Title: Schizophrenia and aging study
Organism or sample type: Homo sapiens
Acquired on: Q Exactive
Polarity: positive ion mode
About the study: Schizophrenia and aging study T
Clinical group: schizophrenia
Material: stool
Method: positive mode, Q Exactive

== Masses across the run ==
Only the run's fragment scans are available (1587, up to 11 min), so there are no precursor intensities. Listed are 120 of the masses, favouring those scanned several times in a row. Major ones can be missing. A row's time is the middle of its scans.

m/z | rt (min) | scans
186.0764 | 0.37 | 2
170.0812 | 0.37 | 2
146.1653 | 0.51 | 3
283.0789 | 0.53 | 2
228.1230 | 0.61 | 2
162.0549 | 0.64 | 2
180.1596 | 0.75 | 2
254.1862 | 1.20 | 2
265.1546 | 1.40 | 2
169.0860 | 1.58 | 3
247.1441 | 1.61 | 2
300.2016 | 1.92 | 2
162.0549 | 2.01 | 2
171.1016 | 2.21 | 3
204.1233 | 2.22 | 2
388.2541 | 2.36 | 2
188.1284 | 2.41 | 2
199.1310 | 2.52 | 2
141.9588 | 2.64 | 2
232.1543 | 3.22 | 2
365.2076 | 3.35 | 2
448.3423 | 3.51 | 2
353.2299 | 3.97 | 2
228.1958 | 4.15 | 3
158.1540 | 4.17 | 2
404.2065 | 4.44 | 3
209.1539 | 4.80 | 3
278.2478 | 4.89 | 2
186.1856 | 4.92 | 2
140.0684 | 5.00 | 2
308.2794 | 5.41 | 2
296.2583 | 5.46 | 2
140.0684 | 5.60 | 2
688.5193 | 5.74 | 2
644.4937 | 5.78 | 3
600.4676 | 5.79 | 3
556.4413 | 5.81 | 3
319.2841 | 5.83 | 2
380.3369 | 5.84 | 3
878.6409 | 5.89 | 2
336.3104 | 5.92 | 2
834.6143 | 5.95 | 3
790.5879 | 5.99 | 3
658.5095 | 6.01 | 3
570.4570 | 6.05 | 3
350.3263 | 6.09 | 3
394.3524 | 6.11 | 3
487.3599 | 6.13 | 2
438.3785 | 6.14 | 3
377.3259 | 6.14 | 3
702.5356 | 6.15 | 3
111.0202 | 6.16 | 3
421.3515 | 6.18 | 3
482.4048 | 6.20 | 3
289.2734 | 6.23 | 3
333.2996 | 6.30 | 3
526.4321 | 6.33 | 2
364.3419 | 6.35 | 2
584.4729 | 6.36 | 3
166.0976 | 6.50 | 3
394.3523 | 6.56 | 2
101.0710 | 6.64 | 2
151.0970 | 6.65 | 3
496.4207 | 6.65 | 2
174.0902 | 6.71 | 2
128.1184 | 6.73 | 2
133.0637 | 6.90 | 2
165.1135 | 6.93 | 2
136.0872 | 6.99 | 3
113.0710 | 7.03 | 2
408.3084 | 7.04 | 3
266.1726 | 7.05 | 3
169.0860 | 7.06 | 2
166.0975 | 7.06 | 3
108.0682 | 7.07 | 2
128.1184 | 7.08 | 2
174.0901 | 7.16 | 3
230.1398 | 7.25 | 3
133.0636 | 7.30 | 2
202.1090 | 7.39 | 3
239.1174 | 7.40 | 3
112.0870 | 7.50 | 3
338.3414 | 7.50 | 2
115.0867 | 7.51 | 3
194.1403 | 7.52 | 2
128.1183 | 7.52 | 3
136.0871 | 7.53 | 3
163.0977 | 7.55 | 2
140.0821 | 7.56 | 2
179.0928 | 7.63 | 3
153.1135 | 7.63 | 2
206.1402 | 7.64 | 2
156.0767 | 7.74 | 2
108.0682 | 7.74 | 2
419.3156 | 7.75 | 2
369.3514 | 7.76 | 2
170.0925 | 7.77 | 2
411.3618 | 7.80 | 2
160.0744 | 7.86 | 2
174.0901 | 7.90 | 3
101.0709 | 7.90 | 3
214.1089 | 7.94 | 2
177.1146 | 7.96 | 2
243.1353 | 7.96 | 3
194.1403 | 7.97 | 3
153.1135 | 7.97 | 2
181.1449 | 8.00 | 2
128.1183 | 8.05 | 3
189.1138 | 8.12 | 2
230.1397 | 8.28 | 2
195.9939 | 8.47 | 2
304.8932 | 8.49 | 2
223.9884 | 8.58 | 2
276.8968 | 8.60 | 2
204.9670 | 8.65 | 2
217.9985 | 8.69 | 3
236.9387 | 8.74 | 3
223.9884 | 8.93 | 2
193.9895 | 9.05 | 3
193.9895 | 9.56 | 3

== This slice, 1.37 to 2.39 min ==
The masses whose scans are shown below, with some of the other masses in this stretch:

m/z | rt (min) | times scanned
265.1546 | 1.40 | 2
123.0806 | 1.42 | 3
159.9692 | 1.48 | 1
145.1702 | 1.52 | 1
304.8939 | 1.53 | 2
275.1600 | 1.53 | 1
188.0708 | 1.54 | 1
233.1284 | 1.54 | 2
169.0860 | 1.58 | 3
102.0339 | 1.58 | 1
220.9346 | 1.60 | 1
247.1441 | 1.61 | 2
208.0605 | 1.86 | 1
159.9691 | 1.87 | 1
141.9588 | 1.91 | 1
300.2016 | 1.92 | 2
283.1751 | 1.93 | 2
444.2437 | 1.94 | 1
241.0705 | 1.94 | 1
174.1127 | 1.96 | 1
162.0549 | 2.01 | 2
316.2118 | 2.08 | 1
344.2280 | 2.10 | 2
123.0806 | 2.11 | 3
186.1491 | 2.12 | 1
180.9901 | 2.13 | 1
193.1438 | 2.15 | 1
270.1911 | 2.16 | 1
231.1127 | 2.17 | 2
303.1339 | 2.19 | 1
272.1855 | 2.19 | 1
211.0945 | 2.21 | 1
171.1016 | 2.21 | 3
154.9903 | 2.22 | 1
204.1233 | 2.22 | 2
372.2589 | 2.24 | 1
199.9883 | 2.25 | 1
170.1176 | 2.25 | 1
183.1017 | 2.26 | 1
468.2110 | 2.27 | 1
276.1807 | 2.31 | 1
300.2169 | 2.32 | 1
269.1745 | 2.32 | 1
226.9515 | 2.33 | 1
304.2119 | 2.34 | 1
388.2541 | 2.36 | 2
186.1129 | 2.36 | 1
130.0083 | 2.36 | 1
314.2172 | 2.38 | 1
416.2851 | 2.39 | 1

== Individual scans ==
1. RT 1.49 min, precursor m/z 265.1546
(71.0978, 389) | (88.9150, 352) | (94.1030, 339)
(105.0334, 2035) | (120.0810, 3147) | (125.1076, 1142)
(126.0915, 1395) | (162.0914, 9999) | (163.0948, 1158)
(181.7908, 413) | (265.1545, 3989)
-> C14H21N2O3+; most likely C14H20N2O3 as [M+H]+. No structure assigned. Confidence 0.95.
Peak assignments:
  265.1545 precursor
  162.0914 C10H12NO+
  126.0915 C7H12NO+
  125.1076 C7H13N2+
  120.0810 C8H10N+
  105.0334 C7H5O+

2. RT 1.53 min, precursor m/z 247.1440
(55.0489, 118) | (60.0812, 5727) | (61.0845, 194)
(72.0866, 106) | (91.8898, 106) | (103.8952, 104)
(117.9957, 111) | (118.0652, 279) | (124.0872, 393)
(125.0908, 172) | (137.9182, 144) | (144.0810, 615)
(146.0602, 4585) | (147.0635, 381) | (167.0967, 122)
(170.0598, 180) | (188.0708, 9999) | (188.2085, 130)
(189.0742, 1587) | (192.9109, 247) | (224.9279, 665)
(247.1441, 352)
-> Hypaphorine, C14H18N2O2, [M+H]+, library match (level 2). SMILES C[N+](C)(C)C(Cc1c[nH]c2ccccc12)C(=O)[O-].
Peak assignments:
  247.1441 precursor
  188.0708 C11H10NO2+ (loss of C3H9N)
  170.0598 C11H8NO+
  146.0602 C9H8NO+
  144.0810 C10H10N+
  118.0652 C8H8N+
  60.0812 C3H10N+ protonated trimethylamine

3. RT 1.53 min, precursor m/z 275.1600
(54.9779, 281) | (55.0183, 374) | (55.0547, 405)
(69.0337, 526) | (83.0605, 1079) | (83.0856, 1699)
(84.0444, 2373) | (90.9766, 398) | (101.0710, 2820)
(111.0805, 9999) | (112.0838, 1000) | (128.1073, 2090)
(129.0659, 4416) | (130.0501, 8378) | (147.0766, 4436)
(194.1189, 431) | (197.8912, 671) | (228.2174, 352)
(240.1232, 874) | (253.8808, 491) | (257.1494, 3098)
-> C12H23N2O5+; most likely C12H22N2O5 as [M+H]+. No structure assigned. Confidence 0.99.
Peak assignments:
  257.1494 C12H21N2O4+ (loss of H2O)
  240.1232 C12H18NO4+ (loss of H2O + NH3)
  147.0766 C5H11N2O3+
  130.0501 C5H8NO3+
  129.0659 C5H9N2O2+
  128.1073 C7H14NO+
  111.0805 C7H11O+
  101.0710 C4H9N2O+
  84.0444 C4H6NO+
  83.0856 C6H11+
  83.0605 C4H7N2+
  69.0337 C4H5O+
  55.0547 C4H7+

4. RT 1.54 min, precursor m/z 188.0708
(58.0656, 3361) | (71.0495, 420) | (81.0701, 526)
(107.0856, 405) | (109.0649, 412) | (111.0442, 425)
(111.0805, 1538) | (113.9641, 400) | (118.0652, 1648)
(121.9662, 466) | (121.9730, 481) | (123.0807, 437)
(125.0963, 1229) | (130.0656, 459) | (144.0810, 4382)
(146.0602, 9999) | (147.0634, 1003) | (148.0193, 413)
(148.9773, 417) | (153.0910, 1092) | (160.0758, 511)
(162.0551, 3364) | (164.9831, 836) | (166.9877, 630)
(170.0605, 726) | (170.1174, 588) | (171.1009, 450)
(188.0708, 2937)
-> The ion is C11H10NO2+. Confidence 1.00.
Peak assignments:
  188.0708 precursor
  170.0605 C11H8NO+ (loss of H2O)
  162.0551 C9H8NO2+ (loss of C2H2)
  160.0758 C10H10NO+ (loss of CO)
  146.0602 C9H8NO+ (loss of C2H2O)
  144.0810 C10H10N+ (loss of CO2)
  130.0656 C9H8N+ (loss of C2H2O2)
  118.0652 C8H8N+ (loss of C3H2O2)
  111.0442 C6H7O2+ (loss of C5H3N)

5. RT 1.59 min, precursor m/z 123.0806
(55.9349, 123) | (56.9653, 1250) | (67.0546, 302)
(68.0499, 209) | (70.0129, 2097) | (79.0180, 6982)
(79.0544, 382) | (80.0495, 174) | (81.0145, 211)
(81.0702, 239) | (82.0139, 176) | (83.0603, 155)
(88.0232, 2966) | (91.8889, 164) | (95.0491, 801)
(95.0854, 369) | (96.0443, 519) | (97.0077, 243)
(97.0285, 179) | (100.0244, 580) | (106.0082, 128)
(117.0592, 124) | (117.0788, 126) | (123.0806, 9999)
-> C8H11O+; most likely C8H10O as [M+H]+. No structure assigned. Confidence 0.98.
Peak assignments:
  123.0806 precursor
  95.0854 C7H11+ (loss of CO)
  95.0491 C6H7O+ (loss of C2H4)
  79.0544 C6H7+ (loss of C2H4O)
  79.0180 C5H3O+ (loss of C3H8)
  67.0546 C5H7+ (loss of C3H4O)

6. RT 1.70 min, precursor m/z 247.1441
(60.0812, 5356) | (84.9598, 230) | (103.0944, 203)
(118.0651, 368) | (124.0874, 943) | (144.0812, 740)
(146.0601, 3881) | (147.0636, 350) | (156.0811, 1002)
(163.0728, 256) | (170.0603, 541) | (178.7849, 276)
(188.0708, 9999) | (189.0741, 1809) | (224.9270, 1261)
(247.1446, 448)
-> [M+H]+, C14H18N2O2, C[N+](C)(C)C(Cc1c[nH]c2ccccc12)C(=O)[O-], Hypaphorine [level 2].
Peak assignments:
  247.1446 precursor
  188.0708 C11H10NO2+ (loss of C3H9N)
  170.0603 C11H8NO+
  156.0811 C11H10N+ (loss of C3H9NO2)
  146.0601 C9H8NO+
  144.0812 C10H10N+
  118.0651 C8H8N+
  60.0812 C3H10N+ protonated trimethylamine

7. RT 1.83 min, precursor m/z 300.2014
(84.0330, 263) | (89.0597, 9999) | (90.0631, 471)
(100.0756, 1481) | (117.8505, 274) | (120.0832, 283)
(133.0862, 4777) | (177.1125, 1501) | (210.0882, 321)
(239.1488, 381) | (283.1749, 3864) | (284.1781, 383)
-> [M+NH4]+ of C12H26O7: Hexaethylene glycol, OCCOCCOCCOCCOCCOCCO. Confidence 0.93. Class: Organooxygen compounds.
Structure candidates for C12H26O7 [M+NH4]+, most likely first:
  Hexaethylene glycol, OCCOCCOCCOCCOCCOCCO, p=93%
  something else, p=7%
Peak assignments:
  283.1749 C12H27O7+ (loss of NH3)
  133.0862 C6H13O3+
  89.0597 C4H9O2+

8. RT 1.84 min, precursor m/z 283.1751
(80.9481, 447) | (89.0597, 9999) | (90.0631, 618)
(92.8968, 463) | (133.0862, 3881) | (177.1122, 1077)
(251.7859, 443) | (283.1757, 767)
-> Appears at about the same time as scan 7, and the two masses fit one molecule, C12H26O7, as [M+NH4]+ there and [M+H]+ here. [M+H]+ of C12H26O7, probably Hexaethylene glycol, OCCOCCOCCOCCOCCOCCO. Confidence 0.82. Class: Organooxygen compounds.
Structure candidates for C12H26O7 [M+H]+, most likely first:
  Hexaethylene glycol, OCCOCCOCCOCCOCCOCCO, p=82%
  something else, p=18%
Peak assignments:
  283.1757 precursor
  177.1122 C8H17O4+
  133.0862 C6H13O3+
  89.0597 C4H9O2+

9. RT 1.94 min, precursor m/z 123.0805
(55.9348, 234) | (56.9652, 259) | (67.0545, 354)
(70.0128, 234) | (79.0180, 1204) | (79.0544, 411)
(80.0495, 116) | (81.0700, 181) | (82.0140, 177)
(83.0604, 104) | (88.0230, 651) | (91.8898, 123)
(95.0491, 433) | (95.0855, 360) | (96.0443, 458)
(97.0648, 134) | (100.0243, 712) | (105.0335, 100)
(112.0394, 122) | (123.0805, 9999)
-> C8H11O+; most likely C8H10O as [M+H]+. No structure assigned. Confidence 0.95.
Peak assignments:
  123.0805 precursor
  97.0648 C6H9O+ (loss of C2H2)
  95.0855 C7H11+ (loss of CO)
  95.0491 C6H7O+ (loss of C2H4)
  81.0700 C6H9+ (loss of C2H2O)
  79.0544 C6H7+ (loss of C2H4O)
  79.0180 C5H3O+ (loss of C3H8)
  67.0545 C5H7+ (loss of C3H4O)

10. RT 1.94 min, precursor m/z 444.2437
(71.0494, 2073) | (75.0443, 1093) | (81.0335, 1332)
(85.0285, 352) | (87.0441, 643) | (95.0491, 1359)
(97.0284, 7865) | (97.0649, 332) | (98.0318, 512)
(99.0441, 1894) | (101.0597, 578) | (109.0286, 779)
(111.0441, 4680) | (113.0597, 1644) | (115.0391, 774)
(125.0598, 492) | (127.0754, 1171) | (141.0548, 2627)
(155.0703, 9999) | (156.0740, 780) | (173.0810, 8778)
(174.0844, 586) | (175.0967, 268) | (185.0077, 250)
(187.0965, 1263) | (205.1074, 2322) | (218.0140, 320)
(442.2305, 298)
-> C18H38NO11+; most likely C18H34O11 as [M+NH4]+. No structure assigned. Confidence 0.95. Class: Organooxygen compounds.
Structure candidates for C18H34O11 [M+NH4]+, most likely first:
  COCC1OC(OC2C(COC)OC(O)C(OC)C2OC)C(OC)C(OC)C1O, p=27%
  COCC1OC(OC2C(CO)OC(O)C(OC)C2OC)C(OC)C(OC)C1OC, p=6%
  something else, p=67%
Peak assignments:
  205.1074 C9H17O5+
  187.0965 C9H15O4+
  173.0810 C8H13O4+
  155.0703 C8H11O3+
  141.0548 C7H9O3+
  127.0754 C7H11O2+
  125.0598 C7H9O2+
  115.0391 C5H7O3+
  113.0597 C6H9O2+
  111.0441 C6H7O2+
  109.0286 C6H5O2+
  101.0597 C5H9O2+
  99.0441 C5H7O2+
  97.0284 C5H5O2+
  95.0491 C6H7O+
  87.0441 C4H7O2+
  81.0335 C5H5O+
  75.0443 C3H7O2+
  71.0494 C4H7O+

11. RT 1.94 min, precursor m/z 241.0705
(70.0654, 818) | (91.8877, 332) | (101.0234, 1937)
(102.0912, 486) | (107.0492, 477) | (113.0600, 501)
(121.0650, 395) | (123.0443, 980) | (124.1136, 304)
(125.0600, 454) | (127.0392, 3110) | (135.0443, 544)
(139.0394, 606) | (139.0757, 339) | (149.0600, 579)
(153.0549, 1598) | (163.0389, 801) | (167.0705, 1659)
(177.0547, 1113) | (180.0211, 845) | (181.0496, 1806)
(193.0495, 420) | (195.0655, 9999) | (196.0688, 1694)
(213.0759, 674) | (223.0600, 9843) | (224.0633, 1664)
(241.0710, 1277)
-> C11H13O6+; most likely C11H12O6 as [M+H]+. No structure assigned. Confidence 0.97.
Peak assignments:
  241.0710 precursor
  223.0600 C11H11O5+ (loss of H2O)
  213.0759 C10H13O5+ (loss of CO)
  195.0655 C10H11O4+ (loss of CH2O2)
  193.0495 C10H9O4+ (loss of CH4O2)
  181.0496 C9H9O4+ (loss of C2H4O2)
  177.0547 C10H9O3+ (loss of CH2O2 + H2O)
  167.0705 C9H11O3+ (loss of C2H2O3)
  163.0389 C9H7O3+ (loss of C2H6O3)
  153.0549 C8H9O3+ (loss of C3H4O3)
  149.0600 C9H9O2+ (loss of C2H4O4)
  139.0394 C7H7O3+
  135.0443 C8H7O2+
  127.0392 C6H7O3+
  125.0600 C7H9O2+
  123.0443 C7H7O2+
  113.0600 C6H9O2+
  107.0492 C7H7O+
  101.0234 C4H5O3+

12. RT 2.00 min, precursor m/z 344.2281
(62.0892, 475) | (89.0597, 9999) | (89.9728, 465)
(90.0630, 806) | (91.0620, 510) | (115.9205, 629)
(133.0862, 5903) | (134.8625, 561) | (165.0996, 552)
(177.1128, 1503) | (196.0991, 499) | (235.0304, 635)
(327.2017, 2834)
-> [M+NH4]+ of C14H30O8: heptaethylene glycol, OCCOCCOCCOCCOCCOCCOCCO. Confidence 0.94.
Structure candidates for C14H30O8 [M+NH4]+, most likely first:
  heptaethylene glycol, OCCOCCOCCOCCOCCOCCOCCO, p=94%
  something else, p=6%
Peak assignments:
  327.2017 C14H31O8+ (loss of NH3)
  177.1128 C8H17O4+
  133.0862 C6H13O3+
  89.0597 C4H9O2+

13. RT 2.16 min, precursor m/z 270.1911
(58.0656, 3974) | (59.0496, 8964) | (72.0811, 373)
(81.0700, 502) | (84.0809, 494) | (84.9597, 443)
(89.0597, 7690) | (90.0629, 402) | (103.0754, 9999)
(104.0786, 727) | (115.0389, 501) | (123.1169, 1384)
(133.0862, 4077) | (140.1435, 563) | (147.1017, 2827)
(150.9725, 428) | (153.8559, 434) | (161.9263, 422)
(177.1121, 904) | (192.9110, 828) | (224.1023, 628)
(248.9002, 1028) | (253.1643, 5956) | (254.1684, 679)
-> The ion is C11H28NO6+. Confidence 1.00. Class: Organooxygen compounds.
Peak assignments:
  253.1643 C11H25O6+ (loss of NH3)
  177.1121 C8H17O4+
  147.1017 C7H15O3+
  133.0862 C6H13O3+
  123.1169 C9H15+
  115.0389 C5H7O3+
  103.0754 C5H11O2+
  89.0597 C4H9O2+
  81.0700 C6H9+
  59.0496 C3H7O+

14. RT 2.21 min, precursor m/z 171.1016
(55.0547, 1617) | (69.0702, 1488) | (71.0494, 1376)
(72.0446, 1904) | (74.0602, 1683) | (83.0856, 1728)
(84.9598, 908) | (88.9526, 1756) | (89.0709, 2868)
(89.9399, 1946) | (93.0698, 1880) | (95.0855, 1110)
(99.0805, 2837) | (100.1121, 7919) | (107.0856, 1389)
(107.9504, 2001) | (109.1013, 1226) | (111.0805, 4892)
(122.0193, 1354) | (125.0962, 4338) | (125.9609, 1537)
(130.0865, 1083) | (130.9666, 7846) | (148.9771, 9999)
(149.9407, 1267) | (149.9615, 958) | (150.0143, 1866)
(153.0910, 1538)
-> C9H15O3+; most likely C9H14O3 as [M+H]+. No structure assigned. Some main peaks are unassigned, so the spectrum may be mixed.

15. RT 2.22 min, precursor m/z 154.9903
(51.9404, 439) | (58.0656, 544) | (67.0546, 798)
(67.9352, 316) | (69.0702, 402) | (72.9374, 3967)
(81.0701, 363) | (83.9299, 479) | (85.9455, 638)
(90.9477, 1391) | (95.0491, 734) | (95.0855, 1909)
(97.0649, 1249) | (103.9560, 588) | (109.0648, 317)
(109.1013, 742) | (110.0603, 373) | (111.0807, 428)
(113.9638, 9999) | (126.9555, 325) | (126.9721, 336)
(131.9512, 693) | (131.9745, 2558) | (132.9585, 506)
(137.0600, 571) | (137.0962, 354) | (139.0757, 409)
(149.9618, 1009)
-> Likely iron adduct ion: FeC4H7N2O+. Confidence 0.97.

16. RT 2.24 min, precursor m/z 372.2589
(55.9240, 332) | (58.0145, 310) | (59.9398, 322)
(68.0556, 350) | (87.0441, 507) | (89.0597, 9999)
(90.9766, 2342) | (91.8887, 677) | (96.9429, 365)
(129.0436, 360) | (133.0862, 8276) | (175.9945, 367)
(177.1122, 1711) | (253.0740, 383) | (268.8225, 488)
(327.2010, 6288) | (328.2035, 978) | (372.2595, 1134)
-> C16H38NO8+; most likely C16H34O8 as [M+NH4]+. No structure assigned. Confidence 0.92.
Structure candidates for C16H34O8 [M+NH4]+, most likely first:
  CCOCCOCCOCCOCCOCCOCCOCCO, p=20%
  something else, p=80%
Peak assignments:
  372.2595 precursor
  327.2010 C14H31O8+ (loss of C2H7N)
  177.1122 C8H17O4+
  133.0862 C6H13O3+
  89.0597 C4H9O2+
  87.0441 C4H7O2+

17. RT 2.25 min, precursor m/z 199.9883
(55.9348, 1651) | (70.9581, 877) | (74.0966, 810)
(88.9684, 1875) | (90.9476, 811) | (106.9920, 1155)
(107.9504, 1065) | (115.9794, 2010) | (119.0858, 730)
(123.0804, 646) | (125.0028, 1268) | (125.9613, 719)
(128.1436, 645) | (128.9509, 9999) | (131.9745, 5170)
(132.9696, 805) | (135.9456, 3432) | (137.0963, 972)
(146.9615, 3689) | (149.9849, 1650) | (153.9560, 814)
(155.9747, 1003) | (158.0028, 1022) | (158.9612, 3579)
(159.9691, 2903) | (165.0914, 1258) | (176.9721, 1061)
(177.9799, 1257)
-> Reads as inorganic or metal-containing ion. Confidence 0.80.

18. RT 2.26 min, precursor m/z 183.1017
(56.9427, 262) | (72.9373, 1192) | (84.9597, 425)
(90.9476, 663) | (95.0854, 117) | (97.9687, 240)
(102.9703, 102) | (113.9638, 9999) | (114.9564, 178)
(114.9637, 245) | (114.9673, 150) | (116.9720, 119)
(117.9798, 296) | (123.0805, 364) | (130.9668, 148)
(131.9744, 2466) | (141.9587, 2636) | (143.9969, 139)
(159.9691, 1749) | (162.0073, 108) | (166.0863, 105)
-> Reads as inorganic or metal-containing ion. Confidence 0.80.

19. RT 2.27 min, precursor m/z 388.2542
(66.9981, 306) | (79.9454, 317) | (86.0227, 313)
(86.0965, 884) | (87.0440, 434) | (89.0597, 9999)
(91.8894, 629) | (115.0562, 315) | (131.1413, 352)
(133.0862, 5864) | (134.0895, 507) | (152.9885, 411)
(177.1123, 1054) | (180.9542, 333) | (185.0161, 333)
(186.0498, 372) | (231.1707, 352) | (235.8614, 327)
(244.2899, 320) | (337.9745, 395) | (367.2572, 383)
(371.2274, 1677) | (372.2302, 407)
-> [M+NH4]+ of C16H34O9, probably Octaethylene glycol, OCCOCCOCCOCCOCCOCCOCCOCCO. Confidence 0.87. Class: Organooxygen compounds.
Structure candidates for C16H34O9 [M+NH4]+, most likely first:
  Octaethylene glycol, OCCOCCOCCOCCOCCOCCOCCOCCO, p=87%
  something else, p=13%
Peak assignments:
  371.2274 C16H35O9+ (loss of NH3)
  177.1123 C8H17O4+
  133.0862 C6H13O3+
  89.0597 C4H9O2+
  87.0440 C4H7O2+

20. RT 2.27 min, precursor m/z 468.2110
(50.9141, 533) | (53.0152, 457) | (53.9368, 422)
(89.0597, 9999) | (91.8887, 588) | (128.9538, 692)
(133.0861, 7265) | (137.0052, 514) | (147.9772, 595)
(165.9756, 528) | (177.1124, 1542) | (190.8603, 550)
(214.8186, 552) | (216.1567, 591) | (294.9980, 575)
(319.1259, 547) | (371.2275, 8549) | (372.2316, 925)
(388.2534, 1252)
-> Tentatively O=S(=O)(O)OCCOCCOCCOCCOCCOCCOCCOCCO (C16H34O12S, [M+NH4]+). Confidence 0.63.
Structure candidates for C16H34O12S [M+NH4]+, most likely first:
  O=S(=O)(O)OCCOCCOCCOCCOCCOCCOCCOCCO, p=63%
  something else, p=37%
Peak assignments:
  371.2275 C16H35O9+ (loss of H3NO3S)
  177.1124 C8H17O4+
  137.0052 C7H5OS+
  133.0861 C6H13O3+
  89.0597 C4H9O2+

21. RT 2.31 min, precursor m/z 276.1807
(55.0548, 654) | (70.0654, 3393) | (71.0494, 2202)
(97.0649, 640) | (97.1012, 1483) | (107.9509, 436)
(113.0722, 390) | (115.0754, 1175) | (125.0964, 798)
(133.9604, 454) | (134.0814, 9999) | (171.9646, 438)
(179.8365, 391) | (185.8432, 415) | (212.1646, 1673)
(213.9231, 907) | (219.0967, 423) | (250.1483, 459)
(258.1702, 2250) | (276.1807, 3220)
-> C13H26NO5+; most likely C13H25NO5 as [M+H]+. No structure assigned. Confidence 0.96.
Peak assignments:
  276.1807 precursor
  258.1702 C13H24NO4+ (loss of H2O)
  212.1646 C12H22NO2+ (loss of CH2O2 + H2O)
  134.0814 C5H12NO3+
  125.0964 C8H13O+
  115.0754 C6H11O2+
  97.1012 C7H13+
  97.0649 C6H9O+
  71.0494 C4H7O+
  70.0654 C4H8N+
  55.0548 C4H7+

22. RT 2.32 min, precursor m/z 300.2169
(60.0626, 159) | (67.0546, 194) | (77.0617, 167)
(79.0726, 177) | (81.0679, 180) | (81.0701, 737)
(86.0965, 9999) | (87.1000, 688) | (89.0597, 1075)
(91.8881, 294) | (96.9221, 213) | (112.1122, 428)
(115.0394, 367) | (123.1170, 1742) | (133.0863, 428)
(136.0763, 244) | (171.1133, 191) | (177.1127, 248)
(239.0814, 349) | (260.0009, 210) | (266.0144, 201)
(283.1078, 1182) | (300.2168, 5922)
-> C16H30NO4+; most likely C16H29NO4 as [M+H]+. No structure assigned. Confidence 0.78.
Structure candidates for C16H29NO4 [M+H]+, most likely first:
  CCN1C(C)(C)CC(OC(=O)CCC(=O)OC)CC1(C)C, p=31%
  CCN1C(C)(C)CC(OC(=O)CCCC(=O)O)CC1(C)C (in silico), p=10%
  something else, p=59%
Peak assignments:
  300.2168 precursor
  123.1170 C9H15+
  112.1122 C7H14N+
  86.0965 C5H12N+
  81.0701 C6H9+

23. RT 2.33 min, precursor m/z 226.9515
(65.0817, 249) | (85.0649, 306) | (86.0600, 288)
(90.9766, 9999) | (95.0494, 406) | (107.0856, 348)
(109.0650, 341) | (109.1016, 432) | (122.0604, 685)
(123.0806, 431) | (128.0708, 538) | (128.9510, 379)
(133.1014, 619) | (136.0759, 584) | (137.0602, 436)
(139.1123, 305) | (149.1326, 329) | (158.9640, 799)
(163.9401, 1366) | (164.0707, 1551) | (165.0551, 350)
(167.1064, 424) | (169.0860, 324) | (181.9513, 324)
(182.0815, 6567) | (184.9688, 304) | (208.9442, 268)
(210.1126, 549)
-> Reads as salt cluster ion. Confidence 0.95.

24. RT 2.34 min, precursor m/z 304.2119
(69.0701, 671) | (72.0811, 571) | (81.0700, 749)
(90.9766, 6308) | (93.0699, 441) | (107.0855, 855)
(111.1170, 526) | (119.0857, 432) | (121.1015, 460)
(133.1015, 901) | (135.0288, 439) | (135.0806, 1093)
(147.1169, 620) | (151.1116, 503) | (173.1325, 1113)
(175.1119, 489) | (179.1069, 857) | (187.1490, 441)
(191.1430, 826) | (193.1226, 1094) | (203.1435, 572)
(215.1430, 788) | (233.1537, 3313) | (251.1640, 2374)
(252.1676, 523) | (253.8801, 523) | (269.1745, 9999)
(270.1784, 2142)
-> C15H30NO5+; most likely C15H26O5 as [M+NH4]+. No structure assigned. Confidence 0.94.
Peak assignments:
  269.1745 C15H25O4+ (loss of H2O + NH3)
  251.1640 C15H23O3+ (loss of 2 H2O + NH3)
  233.1537 C15H21O2+
  215.1430 C15H19O+
  203.1435 C14H19O+
  193.1226 C12H17O2+
  191.1430 C13H19O+
  187.1490 C14H19+
  175.1119 C12H15O+
  173.1325 C13H17+
  151.1116 C10H15O+
  147.1169 C11H15+
  135.0806 C9H11O+
  135.0288 C4H7O5+
  133.1015 C10H13+
  121.1015 C9H13+
  119.0857 C9H11+
  111.1170 C8H15+
  107.0855 C8H11+
  93.0699 C7H9+
  81.0700 C6H9+
  69.0701 C5H9+

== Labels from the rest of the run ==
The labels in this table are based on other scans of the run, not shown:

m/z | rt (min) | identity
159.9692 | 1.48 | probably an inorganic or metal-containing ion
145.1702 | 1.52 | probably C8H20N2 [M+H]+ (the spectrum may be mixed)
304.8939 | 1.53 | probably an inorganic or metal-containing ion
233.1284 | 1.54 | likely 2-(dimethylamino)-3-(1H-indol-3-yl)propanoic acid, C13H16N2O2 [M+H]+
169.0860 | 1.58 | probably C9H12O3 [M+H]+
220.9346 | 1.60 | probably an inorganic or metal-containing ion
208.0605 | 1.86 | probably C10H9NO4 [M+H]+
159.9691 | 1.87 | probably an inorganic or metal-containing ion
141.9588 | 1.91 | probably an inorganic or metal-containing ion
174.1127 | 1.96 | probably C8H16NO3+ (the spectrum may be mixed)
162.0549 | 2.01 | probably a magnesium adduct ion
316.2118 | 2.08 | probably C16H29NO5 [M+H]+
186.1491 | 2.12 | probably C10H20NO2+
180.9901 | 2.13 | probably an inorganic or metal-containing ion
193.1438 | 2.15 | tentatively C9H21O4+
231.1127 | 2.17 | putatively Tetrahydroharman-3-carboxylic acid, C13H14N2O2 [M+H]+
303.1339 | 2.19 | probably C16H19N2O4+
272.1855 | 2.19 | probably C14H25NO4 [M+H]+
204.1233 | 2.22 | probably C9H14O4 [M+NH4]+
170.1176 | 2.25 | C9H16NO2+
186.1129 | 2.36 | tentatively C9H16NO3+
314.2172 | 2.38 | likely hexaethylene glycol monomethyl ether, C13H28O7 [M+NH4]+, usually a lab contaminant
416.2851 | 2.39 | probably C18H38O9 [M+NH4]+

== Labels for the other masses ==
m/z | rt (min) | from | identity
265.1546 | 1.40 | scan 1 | probably C14H20N2O3 [M+H]+
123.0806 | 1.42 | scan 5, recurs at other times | probably C8H10O [M+H]+ (perhaps background, or a peak's tail)
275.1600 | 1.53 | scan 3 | probably C12H22N2O5 [M+H]+
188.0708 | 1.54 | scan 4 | C11H10NO2+
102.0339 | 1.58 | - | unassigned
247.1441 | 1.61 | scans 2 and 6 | putatively Hypaphorine, C14H18N2O2 [M+H]+
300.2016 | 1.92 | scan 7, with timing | probably [M+NH4]+ of the molecule that gives 283.1751 (likely Hexaethylene glycol), usually a lab contaminant
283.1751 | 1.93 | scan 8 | likely Hexaethylene glycol, C12H26O7 [M+H]+, usually a lab contaminant
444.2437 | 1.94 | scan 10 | probably C18H34O11 [M+NH4]+
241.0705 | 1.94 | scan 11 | probably C11H12O6 [M+H]+
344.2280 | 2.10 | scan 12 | heptaethylene glycol, C14H30O8 [M+NH4]+, usually a lab contaminant
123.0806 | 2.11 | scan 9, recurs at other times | probably C8H10O [M+H]+ (perhaps background, or a peak's tail)
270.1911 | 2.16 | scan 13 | C11H28NO6+, in a PEG-type series, so probably a contaminant
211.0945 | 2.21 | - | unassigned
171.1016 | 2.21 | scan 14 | probably C9H14O3 [M+H]+ (the spectrum may be mixed)
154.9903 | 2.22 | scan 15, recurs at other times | probably an iron adduct ion (perhaps background, or a peak's tail)
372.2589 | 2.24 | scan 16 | probably C16H34O8 [M+NH4]+
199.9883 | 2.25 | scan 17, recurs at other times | probably an inorganic or metal-containing ion (perhaps background, or a peak's tail)
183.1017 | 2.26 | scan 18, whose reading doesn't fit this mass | unassigned
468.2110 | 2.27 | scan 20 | tentatively O=S(=O)(O)OCCOCCOCCOCCOCCOCCOCCOCCO, C16H34O12S [M+NH4]+, usually a lab contaminant
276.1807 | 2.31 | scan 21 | probably C13H25NO5 [M+H]+
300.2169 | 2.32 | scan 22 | probably C16H29NO4 [M+H]+
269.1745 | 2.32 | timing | probably [M+H-H2O]+ of the molecule that gives 304.2119 (C15H26O5)
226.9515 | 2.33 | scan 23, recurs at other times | probably a salt cluster ion (perhaps background, or a peak's tail)
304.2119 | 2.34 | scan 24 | probably C15H26O5 [M+NH4]+
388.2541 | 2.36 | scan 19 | likely Octaethylene glycol, C16H34O9 [M+NH4]+, usually a lab contaminant
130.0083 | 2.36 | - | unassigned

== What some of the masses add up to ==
- At 1.93 min, 2 masses probably come from one molecule, likely Hexaethylene glycol (C12H26O7), usually a lab contaminant: 283.1751 [M+H]+ and 300.2016 [M+NH4]+.
- At 2.34 min, 2 masses probably come from one molecule, C15H26O5: 304.2119 [M+NH4]+ and 269.1745 [M+H-H2O]+.